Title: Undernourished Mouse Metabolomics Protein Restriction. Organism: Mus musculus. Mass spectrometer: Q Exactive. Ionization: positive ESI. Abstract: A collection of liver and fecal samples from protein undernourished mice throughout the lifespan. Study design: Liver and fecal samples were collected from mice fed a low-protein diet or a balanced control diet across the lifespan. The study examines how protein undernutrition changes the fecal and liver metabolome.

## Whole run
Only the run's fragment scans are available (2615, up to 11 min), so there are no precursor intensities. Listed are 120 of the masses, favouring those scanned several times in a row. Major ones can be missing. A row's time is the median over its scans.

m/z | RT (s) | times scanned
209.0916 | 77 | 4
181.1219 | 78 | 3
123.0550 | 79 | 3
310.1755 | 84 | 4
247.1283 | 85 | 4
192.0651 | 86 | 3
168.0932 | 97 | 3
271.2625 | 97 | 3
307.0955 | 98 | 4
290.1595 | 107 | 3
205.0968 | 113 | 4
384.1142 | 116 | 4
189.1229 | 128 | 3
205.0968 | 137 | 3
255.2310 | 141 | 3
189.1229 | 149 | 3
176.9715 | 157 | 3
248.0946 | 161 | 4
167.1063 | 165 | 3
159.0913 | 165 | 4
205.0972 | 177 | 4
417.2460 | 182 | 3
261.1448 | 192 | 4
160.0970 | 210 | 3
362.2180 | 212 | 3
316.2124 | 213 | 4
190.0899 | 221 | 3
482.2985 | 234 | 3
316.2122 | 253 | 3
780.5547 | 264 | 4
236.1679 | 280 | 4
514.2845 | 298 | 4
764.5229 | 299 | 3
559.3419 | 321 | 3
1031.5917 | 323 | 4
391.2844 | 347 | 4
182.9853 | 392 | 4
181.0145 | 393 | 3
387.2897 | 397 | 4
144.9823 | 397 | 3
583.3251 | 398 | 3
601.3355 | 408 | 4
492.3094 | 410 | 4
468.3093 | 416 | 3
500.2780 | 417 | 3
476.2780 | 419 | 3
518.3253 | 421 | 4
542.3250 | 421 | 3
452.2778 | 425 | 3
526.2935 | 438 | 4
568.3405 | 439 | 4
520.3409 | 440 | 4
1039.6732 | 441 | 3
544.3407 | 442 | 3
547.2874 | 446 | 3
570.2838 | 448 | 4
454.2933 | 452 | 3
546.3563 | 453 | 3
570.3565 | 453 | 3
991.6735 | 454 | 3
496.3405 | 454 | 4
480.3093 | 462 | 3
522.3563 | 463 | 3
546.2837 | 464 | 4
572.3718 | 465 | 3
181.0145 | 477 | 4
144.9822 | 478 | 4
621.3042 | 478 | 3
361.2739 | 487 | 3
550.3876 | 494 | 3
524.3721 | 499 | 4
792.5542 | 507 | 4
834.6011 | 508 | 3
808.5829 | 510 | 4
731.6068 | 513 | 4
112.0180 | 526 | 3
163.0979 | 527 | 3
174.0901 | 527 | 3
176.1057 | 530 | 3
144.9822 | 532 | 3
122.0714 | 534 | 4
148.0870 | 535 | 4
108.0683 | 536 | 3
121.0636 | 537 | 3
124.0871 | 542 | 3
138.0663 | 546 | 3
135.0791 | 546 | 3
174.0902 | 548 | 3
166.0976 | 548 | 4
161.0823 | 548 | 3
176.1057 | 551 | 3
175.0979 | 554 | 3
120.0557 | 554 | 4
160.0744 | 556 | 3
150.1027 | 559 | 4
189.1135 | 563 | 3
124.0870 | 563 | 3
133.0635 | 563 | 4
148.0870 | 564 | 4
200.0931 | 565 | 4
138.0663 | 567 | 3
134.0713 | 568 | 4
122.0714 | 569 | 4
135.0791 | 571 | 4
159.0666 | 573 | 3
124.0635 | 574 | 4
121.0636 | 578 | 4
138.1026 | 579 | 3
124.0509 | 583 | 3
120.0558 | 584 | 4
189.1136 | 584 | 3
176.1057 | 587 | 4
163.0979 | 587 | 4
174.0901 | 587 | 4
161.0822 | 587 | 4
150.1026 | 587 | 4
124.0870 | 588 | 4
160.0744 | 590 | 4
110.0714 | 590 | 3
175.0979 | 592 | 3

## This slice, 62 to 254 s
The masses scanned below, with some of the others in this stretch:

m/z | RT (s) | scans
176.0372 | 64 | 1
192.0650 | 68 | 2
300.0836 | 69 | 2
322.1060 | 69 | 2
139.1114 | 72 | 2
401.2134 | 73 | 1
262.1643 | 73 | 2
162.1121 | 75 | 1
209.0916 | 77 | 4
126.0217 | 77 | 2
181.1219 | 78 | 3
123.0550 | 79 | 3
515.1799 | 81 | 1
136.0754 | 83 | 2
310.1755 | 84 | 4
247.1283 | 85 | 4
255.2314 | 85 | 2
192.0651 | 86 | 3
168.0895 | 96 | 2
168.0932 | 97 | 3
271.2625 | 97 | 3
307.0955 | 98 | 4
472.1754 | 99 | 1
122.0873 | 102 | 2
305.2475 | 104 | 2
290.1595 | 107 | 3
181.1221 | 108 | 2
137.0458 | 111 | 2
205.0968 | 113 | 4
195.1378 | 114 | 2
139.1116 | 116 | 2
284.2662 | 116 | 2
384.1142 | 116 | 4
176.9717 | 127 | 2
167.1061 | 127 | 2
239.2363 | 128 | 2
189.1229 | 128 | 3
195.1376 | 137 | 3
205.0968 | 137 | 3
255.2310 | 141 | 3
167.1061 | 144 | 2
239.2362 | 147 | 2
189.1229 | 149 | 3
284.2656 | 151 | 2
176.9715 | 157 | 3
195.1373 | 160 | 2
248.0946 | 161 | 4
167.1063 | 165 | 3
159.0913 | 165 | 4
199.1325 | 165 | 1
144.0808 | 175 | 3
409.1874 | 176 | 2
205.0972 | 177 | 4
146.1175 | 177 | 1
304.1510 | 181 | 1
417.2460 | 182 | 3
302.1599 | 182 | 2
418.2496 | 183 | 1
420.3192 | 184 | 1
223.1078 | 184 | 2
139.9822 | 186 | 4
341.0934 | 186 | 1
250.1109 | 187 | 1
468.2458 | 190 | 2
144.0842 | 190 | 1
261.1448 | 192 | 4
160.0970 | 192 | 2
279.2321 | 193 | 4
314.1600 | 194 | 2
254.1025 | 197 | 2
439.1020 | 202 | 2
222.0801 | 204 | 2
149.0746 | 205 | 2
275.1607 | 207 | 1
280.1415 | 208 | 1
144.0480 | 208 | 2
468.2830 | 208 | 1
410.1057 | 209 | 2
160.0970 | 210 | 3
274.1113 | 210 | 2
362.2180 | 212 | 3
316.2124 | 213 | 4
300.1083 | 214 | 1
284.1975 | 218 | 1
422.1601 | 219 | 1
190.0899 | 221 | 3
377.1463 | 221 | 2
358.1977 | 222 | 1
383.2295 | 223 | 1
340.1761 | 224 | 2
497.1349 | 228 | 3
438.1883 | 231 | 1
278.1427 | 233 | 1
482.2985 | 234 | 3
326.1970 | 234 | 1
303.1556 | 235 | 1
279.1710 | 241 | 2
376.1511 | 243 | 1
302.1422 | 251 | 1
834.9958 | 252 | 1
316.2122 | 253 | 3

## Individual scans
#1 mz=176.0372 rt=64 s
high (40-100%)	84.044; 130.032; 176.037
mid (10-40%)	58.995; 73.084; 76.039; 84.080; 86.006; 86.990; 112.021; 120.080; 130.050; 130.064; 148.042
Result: The ion is C6H10NO3S+. Confidence 1.00. Class: Carboxylic acids and derivatives.
Chance of each structure:
2-acetyl-1,3-thiazolidine-4-carboxylic acid, CC(=O)C1NC(C(=O)O)CS1 as [M+H]+ 0.35
2-(1,2-dihydroxyethyl)-1,3-thiazolidine-4-carboxylic acid, O=C(O)C1CSC(C(O)CO)N1 as [M+H-H2O]+ 0.04
O=CCC1NC(C(=O)O)CS1 as [M+H]+ (in silico) 0.03
something else 0.58
Fragment ions:
58.995: C2H3S+
76.039: C2H6NO2+
84.044: C4H6NO+
84.080: C5H10N+
86.006: C3H4NS+
86.990: C3H3OS+
112.021: C5H6NS+
130.032: C5H8NOS+
130.050: C5H8NO3+
148.042: C5H10NO2S+
176.037: C6H10NO3S+ precursor

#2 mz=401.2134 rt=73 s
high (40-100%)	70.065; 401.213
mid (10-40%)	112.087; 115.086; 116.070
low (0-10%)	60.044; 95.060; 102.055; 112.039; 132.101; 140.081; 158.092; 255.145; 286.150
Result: C16H29N6O6+; most likely C16H28N6O6 as [M+H]+. No structure assigned. Confidence 0.95. Class: Polypeptides.
Fragment ions:
60.044: C2H6NO+
70.065: C4H8N+
95.060: C5H7N2+
102.055: C4H8NO2+
112.039: C5H6NO2+
112.087: C5H10N3+
115.086: C5H11N2O+
116.070: C5H10NO2+
132.101: C6H14NO2+
140.081: C6H10N3O+
158.092: C6H12N3O2+
255.145: C11H19N4O3+
401.213: C16H29N6O6+ precursor

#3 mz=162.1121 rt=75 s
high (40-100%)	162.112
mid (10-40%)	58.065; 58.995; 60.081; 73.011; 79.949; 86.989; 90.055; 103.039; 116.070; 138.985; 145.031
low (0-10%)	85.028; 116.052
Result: Best ion formula, uncertain: C7H16NO3+. Confidence 0.84.
Fragment ions:
58.065: C3H8N+
60.081: C3H10N+
85.028: C4H5O2+
90.055: C3H8NO2+
103.039: C4H7O3+
116.070: C5H10NO2+
162.112: C7H16NO3+ precursor

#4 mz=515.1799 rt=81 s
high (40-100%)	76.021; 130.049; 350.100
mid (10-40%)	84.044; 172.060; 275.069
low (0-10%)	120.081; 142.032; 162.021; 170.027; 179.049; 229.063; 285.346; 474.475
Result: Low-mass fragments fit 130.049 C5H8NO3+, 120.081 C8H10N+, 84.044 C4H6NO+.

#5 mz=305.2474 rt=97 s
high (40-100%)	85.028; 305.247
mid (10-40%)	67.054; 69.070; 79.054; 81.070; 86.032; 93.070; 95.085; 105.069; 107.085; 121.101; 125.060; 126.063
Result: The ion is C20H33O2+. Confidence 1.00.
Fragment ions:
67.054: C5H7+
69.070: C5H9+
79.054: C6H7+
81.070: C6H9+
85.028: C4H5O2+
93.070: C7H9+
95.085: C7H11+
105.069: C8H9+
107.085: C8H11+
121.101: C9H13+
125.060: C7H9O2+
305.247: C20H33O2+ precursor

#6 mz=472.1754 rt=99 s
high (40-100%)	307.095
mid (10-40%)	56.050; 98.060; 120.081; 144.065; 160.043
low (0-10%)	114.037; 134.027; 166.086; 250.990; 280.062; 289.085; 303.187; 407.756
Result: Formula candidates: C20H30N3O8S+, score 0.42. Low-mass fragments fit 166.086 C9H12NO2+, 144.065 C6H10NO3+, 120.081 C8H10N+, 98.060 C5H8NO+, 56.050 C3H6N+.

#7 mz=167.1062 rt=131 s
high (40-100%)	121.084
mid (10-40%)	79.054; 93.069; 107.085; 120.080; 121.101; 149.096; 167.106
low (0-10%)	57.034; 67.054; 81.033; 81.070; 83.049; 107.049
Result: Neutral losses: H2O to 149.096, CH2O2 to 121.101, C2H4O2 to 107.085. Low-mass fragments fit 149.096 C10H13O+, 121.101 C9H13+, 120.080 C8H10N+, 107.085 C8H11+, 107.049 C7H7O+, 93.069 C7H9+, 83.049 C5H7O+, 81.070 C6H9+, 81.033 C5H5O+, 79.054 C6H7+, 67.054 C5H7+, 57.034 C3H5O+.

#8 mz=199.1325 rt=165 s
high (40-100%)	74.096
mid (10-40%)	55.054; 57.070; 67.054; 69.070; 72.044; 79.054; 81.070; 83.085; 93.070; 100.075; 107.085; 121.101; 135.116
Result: The ion is C11H19O3+. Confidence 0.99.
Fragment ions:
55.054: C4H7+
57.070: C4H9+
67.054: C5H7+
69.070: C5H9+
79.054: C6H7+
81.070: C6H9+
83.085: C6H11+
93.070: C7H9+
107.085: C8H11+
121.101: C9H13+
135.116: C10H15+

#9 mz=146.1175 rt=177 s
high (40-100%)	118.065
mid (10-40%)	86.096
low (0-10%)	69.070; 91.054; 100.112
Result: The ion is C7H16NO2+. Some main peaks are unassigned, so the spectrum may be mixed.

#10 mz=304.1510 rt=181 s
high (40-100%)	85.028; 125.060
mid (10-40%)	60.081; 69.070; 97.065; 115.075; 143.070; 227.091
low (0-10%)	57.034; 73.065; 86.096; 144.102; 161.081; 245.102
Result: C12H22N3O6+; most likely C12H21N3O6 as [M+H]+. No structure assigned. A better scan would help confirm this. Confidence 0.89.
Fragment ions:
60.081: C3H10N+
69.070: C5H9+
73.065: C4H9O+
85.028: C4H5O2+
86.096: C5H12N+
97.065: C6H9O+
115.075: C6H11O2+
125.060: C7H9O2+
143.070: C7H11O3+
144.102: C7H14NO2+
227.091: C11H15O5+
245.102: C11H17O6+

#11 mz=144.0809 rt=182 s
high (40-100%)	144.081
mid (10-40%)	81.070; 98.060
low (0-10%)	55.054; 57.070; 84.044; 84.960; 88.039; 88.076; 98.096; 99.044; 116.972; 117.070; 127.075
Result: The ion is C10H10N+. May be an in-source fragment.

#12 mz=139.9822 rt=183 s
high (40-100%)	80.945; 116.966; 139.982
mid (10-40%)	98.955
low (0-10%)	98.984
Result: Likely inorganic or metal-containing ion. Confidence 0.80.

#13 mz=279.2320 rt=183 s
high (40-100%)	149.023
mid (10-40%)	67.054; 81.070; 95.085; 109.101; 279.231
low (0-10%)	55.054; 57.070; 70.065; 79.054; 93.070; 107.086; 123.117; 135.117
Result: The ion is C18H31O2+. Some main peaks are unassigned, so the spectrum may be mixed.

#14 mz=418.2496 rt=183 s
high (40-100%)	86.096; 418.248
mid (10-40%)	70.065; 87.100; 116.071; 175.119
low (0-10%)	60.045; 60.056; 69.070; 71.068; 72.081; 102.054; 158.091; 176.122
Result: C17H33N6O6+; most likely C17H32N6O6 as [M+H]+. No structure assigned. What was isolated is the M+1 isotope of that ion. Confidence 0.79.

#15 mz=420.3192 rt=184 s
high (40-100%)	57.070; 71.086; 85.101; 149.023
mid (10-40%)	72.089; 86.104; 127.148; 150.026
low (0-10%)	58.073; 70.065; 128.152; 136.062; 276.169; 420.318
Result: Best ion formula, uncertain: C26H43O4+. What was isolated is the M+1 isotope of that ion. Confidence 0.54.

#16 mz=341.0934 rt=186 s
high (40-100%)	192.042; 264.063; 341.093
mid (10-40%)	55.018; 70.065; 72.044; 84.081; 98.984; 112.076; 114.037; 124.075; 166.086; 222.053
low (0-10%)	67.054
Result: Best ion formula, uncertain: C11H22N2O6PS+. Another ion of the same compound would help confirm this. Confidence 0.70.
Fragment ions:
55.018: C3H3O+
67.054: C5H7+
70.065: C4H8N+
72.044: C3H6NO+
84.081: C5H10N+
98.984: H4O4P+
112.076: C6H10NO+
114.037: C5H8NS+
124.075: C7H10NO+
166.086: C9H12NO2+
192.042: C6H11NO4P+
222.053: C7H13NO5P+
264.063: C9H15NO6P+
341.093: C11H22N2O6PS+ precursor

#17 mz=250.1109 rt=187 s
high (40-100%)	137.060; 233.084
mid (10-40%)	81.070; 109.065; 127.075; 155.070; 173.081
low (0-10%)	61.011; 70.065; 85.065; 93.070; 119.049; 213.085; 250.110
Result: C10H20NO4S+; most likely C10H16O4S as [M+NH4]+. No structure assigned. Confidence 0.92.
Fragment ions:
61.011: C2H5S+
81.070: C6H9+
93.070: C7H9+
109.065: C7H9O+
127.075: C7H11O2+
137.060: C8H9O2+
155.070: C8H11O3+
173.081: C8H13O4+
233.084: C10H17O4S+
250.110: C10H20NO4S+ precursor

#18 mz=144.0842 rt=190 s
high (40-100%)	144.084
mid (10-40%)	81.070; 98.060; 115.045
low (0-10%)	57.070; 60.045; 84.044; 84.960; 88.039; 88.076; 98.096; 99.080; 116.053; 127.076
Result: The ion is C7H14NS+. A better scan would help confirm this.

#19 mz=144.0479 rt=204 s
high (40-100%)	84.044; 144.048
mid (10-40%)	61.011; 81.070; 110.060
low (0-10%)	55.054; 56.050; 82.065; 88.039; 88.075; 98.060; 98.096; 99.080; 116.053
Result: The ion is C6H10NOS+. Confidence 0.96.
Chance of each structure for C6H11NO2S [M+H-H2O]+:
3-(1,3-thiazolidin-2-yl)propanoic acid, O=C(O)CCC1NCCS1 0.23
O=C(O)C=CCNCCS (in silico) 0.13
something else 0.64
Fragment ions:
56.050: C3H6N+
61.011: C2H5S+
81.070: C6H9+
82.065: C5H8N+
84.044: C4H6NO+
98.060: C5H8NO+
110.060: C6H8NO+
116.053: C5H10NS+
144.048: C6H10NOS+ precursor

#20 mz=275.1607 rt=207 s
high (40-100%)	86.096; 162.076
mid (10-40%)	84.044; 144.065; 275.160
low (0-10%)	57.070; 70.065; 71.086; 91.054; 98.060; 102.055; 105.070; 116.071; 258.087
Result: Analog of Leu-Glu (CC(C)CC(N)C(=O)NC(CCC(=O)O)C(=O)O); mass difference +14.0157, +CH2. Ion C12H23N2O5+, neutral C12H22N2O5. Treat the relationship as a lead only.
Fragment ions:
57.070: C4H9+
70.065: C4H8N+
71.086: C5H11+
84.044: C4H6NO+
86.096: C5H12N+
98.060: C5H8NO+
102.055: C4H8NO2+
116.071: C5H10NO2+
144.065: C6H10NO3+
162.076: C6H12NO4+
275.160: C12H23N2O5+ precursor

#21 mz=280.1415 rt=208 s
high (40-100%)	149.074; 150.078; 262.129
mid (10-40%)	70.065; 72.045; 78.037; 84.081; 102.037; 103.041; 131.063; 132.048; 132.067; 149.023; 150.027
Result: Neutral losses: H2O to 262.129. Low-mass fragments fit 84.081 C5H10N+, 72.045 C3H6NO+, 70.065 C4H8N+.

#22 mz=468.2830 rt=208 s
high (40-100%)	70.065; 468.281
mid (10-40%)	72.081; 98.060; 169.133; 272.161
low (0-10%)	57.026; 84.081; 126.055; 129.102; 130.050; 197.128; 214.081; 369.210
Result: C22H38N5O6+; most likely C22H37N5O6 as [M+H]+. No structure assigned. Confidence 0.96. Class: Polypeptides.
Chance of each structure for C22H37N5O6 [M+H]+:
CC(C)C(N)C(=O)N1CCCC1C(=O)N1CCCC1C(=O)NC(C(=O)NCC(=O)O)C(C)C (in silico) 0.20
something else 0.80
Fragment ions:
70.065: C4H8N+
72.081: C4H10N+
98.060: C5H8NO+
126.055: C6H8NO2+
169.133: C9H17N2O+
197.128: C10H17N2O2+
272.161: C12H22N3O4+
468.281: C22H38N5O6+ precursor

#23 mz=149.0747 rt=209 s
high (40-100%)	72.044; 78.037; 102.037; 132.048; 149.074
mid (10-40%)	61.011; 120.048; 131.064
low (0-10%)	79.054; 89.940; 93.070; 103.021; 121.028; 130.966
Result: The ion is C5H13N2OS+. Confidence 1.00. Class: Carboxylic acids and derivatives.
Fragment ions:
61.011: C2H5S+
72.044: C3H6NO+
78.037: C2H8NS+
102.037: C4H8NS+
103.021: C4H7OS+
120.048: C4H10NOS+
131.064: C5H11N2S+
132.048: C5H10NOS+
149.074: C5H13N2OS+ precursor

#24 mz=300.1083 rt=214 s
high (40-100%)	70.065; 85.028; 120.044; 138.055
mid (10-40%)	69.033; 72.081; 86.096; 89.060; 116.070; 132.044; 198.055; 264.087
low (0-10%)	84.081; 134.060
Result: C13H18NO7+; most likely C13H17NO7 as [M+H]+. No structure assigned. Confidence 0.91.
Chance of each structure for C13H17NO7 [M+H]+:
O=C(O)c1ccccc1NC1OC(CO)C(O)C(O)C1O 0.35
anthraniloyl-O-glucose, Nc1ccccc1C(=O)OC1OC(CO)C(O)C(O)C1O 0.05
something else 0.60
Fragment ions:
69.033: C4H5O+
70.065: C4H8N+
72.081: C4H10N+
84.081: C5H10N+
85.028: C4H5O2+
86.096: C5H12N+
89.060: C4H9O2+
116.070: C5H10NO2+
120.044: C7H6NO+
132.044: C8H6NO+
134.060: C8H8NO+
138.055: C7H8NO2+
198.055: C12H8NO2+
264.087: C13H14NO5+

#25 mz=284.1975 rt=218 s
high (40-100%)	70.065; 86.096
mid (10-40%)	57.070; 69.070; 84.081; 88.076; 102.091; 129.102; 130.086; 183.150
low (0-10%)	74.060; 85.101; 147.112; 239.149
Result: Best ion formula, uncertain: C14H26N3O3+. Another ion of the same compound would help confirm this. Confidence 0.87.
Fragment ions:
57.070: C4H9+
69.070: C5H9+
70.065: C4H8N+
74.060: C3H8NO+
84.081: C5H10N+
85.101: C6H13+
86.096: C5H12N+
88.076: C4H10NO+
102.091: C5H12NO+
129.102: C6H13N2O+
130.086: C6H12NO2+
147.112: C6H15N2O2+
183.150: C10H19N2O+

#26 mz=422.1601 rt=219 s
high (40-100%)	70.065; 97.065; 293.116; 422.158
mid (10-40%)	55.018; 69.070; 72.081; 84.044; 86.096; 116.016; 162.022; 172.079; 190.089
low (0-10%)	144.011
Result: C16H28N3O8S+; most likely C16H27N3O8S as [M+H]+. No structure assigned. Confidence 0.90. Class: Carboxylic acids and derivatives.
Chance of each structure for C16H27N3O8S [M+H]+:
CCCC(CC(=O)O)SCC(NC(=O)CCC(N)C(=O)O)C(=O)NCC(=O)O (in silico) 0.11
CCC(O)C(CC=O)SCC(NC(=O)CCC(N)C(=O)O)C(=O)NCC(=O)O (in silico) 0.03
something else 0.86
Fragment ions:
55.018: C3H3O+
69.070: C5H9+
70.065: C4H8N+
72.081: C4H10N+
84.044: C4H6NO+
86.096: C5H12N+
97.065: C6H9O+
116.016: C4H6NOS+
144.011: C5H6NO2S+
162.022: C5H8NO3S+
172.079: C8H14NOS+
190.089: C8H16NO2S+
293.116: C11H21N2O5S+
422.158: C16H28N3O8S+ precursor

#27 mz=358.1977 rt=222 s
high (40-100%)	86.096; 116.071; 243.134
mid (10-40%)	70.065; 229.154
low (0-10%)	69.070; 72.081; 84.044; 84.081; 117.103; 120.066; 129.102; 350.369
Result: C16H28N3O6+; most likely C16H27N3O6 as [M+H]+. No structure assigned. Confidence 0.93. Class: Carboxylic acids and derivatives.
Chance of each structure for C16H27N3O6 [M+H]+:
CCC(C)C(NC(=O)C(CO)NC(C)=O)C(=O)N1CCCC1C(=O)O (in silico) 0.12
something else 0.88
Fragment ions:
69.070: C5H9+
70.065: C4H8N+
72.081: C4H10N+
84.044: C4H6NO+
84.081: C5H10N+
86.096: C5H12N+
116.071: C5H10NO2+
120.066: C4H10NO3+
129.102: C6H13N2O+
229.154: C11H21N2O3+
243.134: C11H19N2O4+

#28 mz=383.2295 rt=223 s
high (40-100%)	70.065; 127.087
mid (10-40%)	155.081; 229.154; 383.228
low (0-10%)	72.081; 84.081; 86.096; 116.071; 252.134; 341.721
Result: C18H31N4O5+; most likely C18H30N4O5 as [M+H]+. No structure assigned. Confidence 0.99. Class: Polypeptides.
Chance of each structure for C18H30N4O5 [M+H]+:
CC(C)CC(NC(=O)C1CCCN1C(=O)C1CCCN1C(=O)CN)C(=O)O (in silico) 0.10
CCC(C)C(NC(=O)C1CCCN1C(=O)C1CCCN1C(=O)CN)C(=O)O (in silico) 0.06
something else 0.84
Fragment ions:
70.065: C4H8N+
86.096: C5H12N+
116.071: C5H10NO2+
127.087: C6H11N2O+
155.081: C7H11N2O2+
229.154: C11H21N2O3+
252.134: C12H18N3O3+
383.228: C18H31N4O5+ precursor

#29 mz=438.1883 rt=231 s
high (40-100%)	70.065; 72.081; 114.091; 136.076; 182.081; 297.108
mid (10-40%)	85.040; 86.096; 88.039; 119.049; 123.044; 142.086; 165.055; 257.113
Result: C20H28N3O8+; most likely C20H27N3O8 as [M+H]+. No structure assigned. Confidence 0.95. Class: Polypeptides.
Chance of each structure for C20H27N3O8 [M+H]+:
CC(=O)NC(C(=O)NC(CC(=O)O)C(=O)NC(Cc1ccc(O)cc1)C(=O)O)C(C)C (in silico) 0.22
something else 0.78
Fragment ions:
70.065: C4H8N+
72.081: C4H10N+
85.040: C3H5N2O+
86.096: C5H12N+
88.039: C3H6NO2+
114.091: C6H12NO+
119.049: C8H7O+
123.044: C7H7O2+
136.076: C8H10NO+
142.086: C7H12NO2+
165.055: C9H9O3+
182.081: C9H12NO3+
257.113: C11H17N2O5+
297.108: C13H17N2O6+

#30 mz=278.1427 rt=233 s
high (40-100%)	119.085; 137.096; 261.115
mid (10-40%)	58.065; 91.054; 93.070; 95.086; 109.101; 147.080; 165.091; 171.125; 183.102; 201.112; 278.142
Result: The ion is C12H24NO4S+. Confidence 0.99.
Fragment ions:
91.054: C7H7+
93.070: C7H9+
95.086: C7H11+
109.101: C8H13+
119.085: C9H11+
137.096: C9H13O+
147.080: C10H11O+
165.091: C10H13O2+
183.102: C10H15O3+
201.112: C10H17O4+
261.115: C12H21O4S+
278.142: C12H24NO4S+ precursor

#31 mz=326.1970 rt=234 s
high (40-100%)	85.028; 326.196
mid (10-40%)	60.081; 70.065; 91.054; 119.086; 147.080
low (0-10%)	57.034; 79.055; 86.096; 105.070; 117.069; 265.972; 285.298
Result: Level 3: CAR 10:3;O | C17H27NO5 | [M+H]+. The places of the oxygens and of any double bond are not determined.
Fragment ions:
57.034: C3H5O+
60.081: C3H10N+
70.065: C4H8N+
79.055: C6H7+
85.028: C4H5O2+
86.096: C5H12N+
91.054: C7H7+
105.070: C8H9+
117.069: C9H9+
119.086: C9H11+
147.080: C10H11O+
326.196: C17H28NO5+ precursor

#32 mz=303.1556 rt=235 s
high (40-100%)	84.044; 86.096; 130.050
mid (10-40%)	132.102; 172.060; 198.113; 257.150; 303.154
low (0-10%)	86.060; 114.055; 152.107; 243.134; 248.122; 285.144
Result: C13H23N2O6+; most likely C13H22N2O6 as [M+H]+. No structure assigned. Confidence 0.99. Class: Carboxylic acids and derivatives.
Chance of each structure for C13H22N2O6 [M+H]+:
CC(=O)NC(CCC(=O)NC(CC(C)C)C(=O)O)C(=O)O (in silico) 0.19
something else 0.81
Fragment ions:
84.044: C4H6NO+
86.060: C4H8NO+
86.096: C5H12N+
114.055: C5H8NO2+
130.050: C5H8NO3+
132.102: C6H14NO2+
152.107: C9H14NO+
172.060: C7H10NO4+
198.113: C10H16NO3+
243.134: C11H19N2O4+
257.150: C12H21N2O4+
285.144: C13H21N2O5+
303.154: C13H23N2O6+ precursor

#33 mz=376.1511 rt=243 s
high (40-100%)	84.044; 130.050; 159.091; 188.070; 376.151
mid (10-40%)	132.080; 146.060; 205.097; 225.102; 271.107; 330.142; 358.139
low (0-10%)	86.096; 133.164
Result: C18H22N3O6+; most likely C18H21N3O6 as [M+H]+. No structure assigned. Confidence 0.99. Class: Carboxylic acids and derivatives.
Chance of each structure for C18H21N3O6 [M+H]+:
CC(=O)NC(CCC(=O)NC(Cc1c[nH]c2ccccc12)C(=O)O)C(=O)O (in silico) 0.22
something else 0.78
Fragment ions:
84.044: C4H6NO+
86.096: C5H12N+
130.050: C5H8NO3+
132.080: C9H10N+
146.060: C9H8NO+
159.091: C10H11N2+
188.070: C11H10NO2+
205.097: C11H13N2O2+
225.102: C14H13N2O+
271.107: C15H15N2O3+
358.139: C18H20N3O5+
376.151: C18H22N3O6+ precursor

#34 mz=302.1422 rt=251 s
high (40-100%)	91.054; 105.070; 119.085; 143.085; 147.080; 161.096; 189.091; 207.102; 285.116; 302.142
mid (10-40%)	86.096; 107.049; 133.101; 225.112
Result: The ion is C14H24NO4S+. Confidence 0.92.
Fragment ions:
91.054: C7H7+
105.070: C8H9+
107.049: C7H7O+
119.085: C9H11+
133.101: C10H13+
143.085: C11H11+
147.080: C10H11O+
161.096: C11H13O+
189.091: C12H13O2+
207.102: C12H15O3+
225.112: C12H17O4+
285.116: C14H21O4S+
302.142: C14H24NO4S+ precursor

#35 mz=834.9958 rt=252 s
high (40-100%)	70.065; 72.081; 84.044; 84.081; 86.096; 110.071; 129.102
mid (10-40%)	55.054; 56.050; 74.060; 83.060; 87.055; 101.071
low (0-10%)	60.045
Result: Low-mass fragments fit 129.102 C6H13N2O+, 110.071 C5H8N3+, 101.071 C4H9N2O+, 87.055 C3H7N2O+, 86.096 C5H12N+, 84.081 C5H10N+, 84.044 C4H6NO+, 83.060 C4H7N2+, 74.060 C3H8NO+, 72.081 C4H10N+, 70.065 C4H8N+, 60.045 C2H6NO+, 56.050 C3H6N+, 55.054 C4H7+.

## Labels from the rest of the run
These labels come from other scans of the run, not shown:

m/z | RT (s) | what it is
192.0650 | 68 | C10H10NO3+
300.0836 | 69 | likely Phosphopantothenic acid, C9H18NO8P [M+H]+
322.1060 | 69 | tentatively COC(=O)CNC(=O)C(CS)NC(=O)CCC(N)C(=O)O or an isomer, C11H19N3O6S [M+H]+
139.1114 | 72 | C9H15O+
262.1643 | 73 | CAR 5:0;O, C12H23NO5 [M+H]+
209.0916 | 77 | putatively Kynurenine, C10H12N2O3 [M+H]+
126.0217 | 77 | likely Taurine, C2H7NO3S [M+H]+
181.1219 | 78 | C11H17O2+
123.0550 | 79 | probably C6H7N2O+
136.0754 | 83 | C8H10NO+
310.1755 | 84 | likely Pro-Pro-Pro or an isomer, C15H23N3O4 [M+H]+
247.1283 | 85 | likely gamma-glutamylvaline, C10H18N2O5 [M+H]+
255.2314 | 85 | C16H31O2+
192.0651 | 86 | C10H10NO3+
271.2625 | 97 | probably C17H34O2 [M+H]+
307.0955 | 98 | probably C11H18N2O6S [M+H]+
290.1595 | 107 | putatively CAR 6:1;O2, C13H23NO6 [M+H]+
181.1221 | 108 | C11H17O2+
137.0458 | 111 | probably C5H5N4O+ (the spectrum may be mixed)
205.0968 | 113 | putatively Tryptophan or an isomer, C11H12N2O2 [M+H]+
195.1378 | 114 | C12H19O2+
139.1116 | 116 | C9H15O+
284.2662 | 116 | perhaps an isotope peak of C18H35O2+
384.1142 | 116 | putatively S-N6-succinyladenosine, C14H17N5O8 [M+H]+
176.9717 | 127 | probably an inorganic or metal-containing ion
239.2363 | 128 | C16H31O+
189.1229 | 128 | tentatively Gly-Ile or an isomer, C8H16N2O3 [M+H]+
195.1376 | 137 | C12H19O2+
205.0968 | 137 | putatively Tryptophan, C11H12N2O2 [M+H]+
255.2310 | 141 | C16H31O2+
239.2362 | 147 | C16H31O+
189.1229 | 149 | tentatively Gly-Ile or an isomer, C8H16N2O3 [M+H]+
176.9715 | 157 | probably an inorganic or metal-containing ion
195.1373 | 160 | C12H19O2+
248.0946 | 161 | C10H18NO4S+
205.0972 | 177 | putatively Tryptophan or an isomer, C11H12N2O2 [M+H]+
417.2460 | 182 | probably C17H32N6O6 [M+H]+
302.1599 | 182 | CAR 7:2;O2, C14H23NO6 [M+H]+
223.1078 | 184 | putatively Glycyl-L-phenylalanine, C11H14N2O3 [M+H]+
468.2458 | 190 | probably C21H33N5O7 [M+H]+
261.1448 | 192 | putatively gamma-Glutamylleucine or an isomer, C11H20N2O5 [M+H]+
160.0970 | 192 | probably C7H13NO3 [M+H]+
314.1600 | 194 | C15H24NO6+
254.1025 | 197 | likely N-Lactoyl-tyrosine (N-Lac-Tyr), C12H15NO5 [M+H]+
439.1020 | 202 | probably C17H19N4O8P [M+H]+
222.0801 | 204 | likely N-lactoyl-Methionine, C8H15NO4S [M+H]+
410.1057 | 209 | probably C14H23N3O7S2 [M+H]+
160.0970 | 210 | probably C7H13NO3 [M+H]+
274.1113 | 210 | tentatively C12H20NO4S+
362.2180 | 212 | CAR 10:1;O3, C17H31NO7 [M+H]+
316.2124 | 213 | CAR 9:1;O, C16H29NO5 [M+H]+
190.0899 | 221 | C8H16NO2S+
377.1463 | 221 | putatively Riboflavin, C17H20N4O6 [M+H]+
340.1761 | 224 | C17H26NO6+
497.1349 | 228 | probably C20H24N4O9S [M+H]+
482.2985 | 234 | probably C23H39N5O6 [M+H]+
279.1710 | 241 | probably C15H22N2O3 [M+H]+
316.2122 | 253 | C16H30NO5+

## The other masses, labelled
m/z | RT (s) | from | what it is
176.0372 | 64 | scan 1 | C6H10NO3S+
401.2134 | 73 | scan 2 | probably C16H28N6O6 [M+H]+
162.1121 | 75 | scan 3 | tentatively C7H16NO3+
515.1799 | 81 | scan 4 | unknown
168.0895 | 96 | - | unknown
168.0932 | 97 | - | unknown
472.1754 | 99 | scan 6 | unknown
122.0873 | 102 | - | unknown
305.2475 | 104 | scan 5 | C20H33O2+
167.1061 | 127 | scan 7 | unknown
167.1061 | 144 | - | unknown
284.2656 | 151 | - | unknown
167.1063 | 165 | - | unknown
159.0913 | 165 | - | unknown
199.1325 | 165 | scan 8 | C11H19O3+
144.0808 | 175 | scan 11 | probably C10H10N+
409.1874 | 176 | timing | probably [2M+H]+ of the molecule that gives 205.0972 (putatively Tryptophan or an isomer)
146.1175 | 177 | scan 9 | probably C7H16NO2+ (the spectrum may be mixed)
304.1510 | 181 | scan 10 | probably C12H21N3O6 [M+H]+
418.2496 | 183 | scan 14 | perhaps an isotope peak of C17H33N6O6+
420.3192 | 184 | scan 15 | perhaps an isotope peak of C26H43O4+
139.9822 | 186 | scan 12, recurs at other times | probably an inorganic or metal-containing ion (perhaps background, or a peak's tail)
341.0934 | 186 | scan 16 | tentatively C11H22N2O6PS+
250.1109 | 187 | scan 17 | probably C10H16O4S [M+NH4]+
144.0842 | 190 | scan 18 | probably C7H14NS+
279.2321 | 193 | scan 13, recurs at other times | probably C18H31O2+ (the spectrum may be mixed) (perhaps background, or a peak's tail)
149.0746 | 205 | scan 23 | C5H13N2OS+
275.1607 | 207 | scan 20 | C12H23N2O5+
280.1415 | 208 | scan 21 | unknown
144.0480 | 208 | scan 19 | C6H10NOS+
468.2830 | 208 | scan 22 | probably C22H37N5O6 [M+H]+
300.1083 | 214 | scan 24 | probably C13H17NO7 [M+H]+
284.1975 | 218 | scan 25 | tentatively C14H26N3O3+
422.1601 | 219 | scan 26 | probably C16H27N3O8S [M+H]+
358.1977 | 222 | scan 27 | probably C16H27N3O6 [M+H]+
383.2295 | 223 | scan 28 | probably C18H30N4O5 [M+H]+
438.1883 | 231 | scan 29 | probably C20H27N3O8 [M+H]+
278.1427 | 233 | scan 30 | C12H24NO4S+
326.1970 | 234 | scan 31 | CAR 10:3;O, C17H27NO5 [M+H]+
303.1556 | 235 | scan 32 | probably C13H22N2O6 [M+H]+
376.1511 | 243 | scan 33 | probably C18H21N3O6 [M+H]+
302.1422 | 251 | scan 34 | C14H24NO4S+
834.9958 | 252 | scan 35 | unknown

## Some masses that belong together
- At 177 s, 2 masses probably come from one molecule, putatively Tryptophan or an isomer (C11H12N2O2): 205.0972 [M+H]+ and 409.1874 [2M+H]+.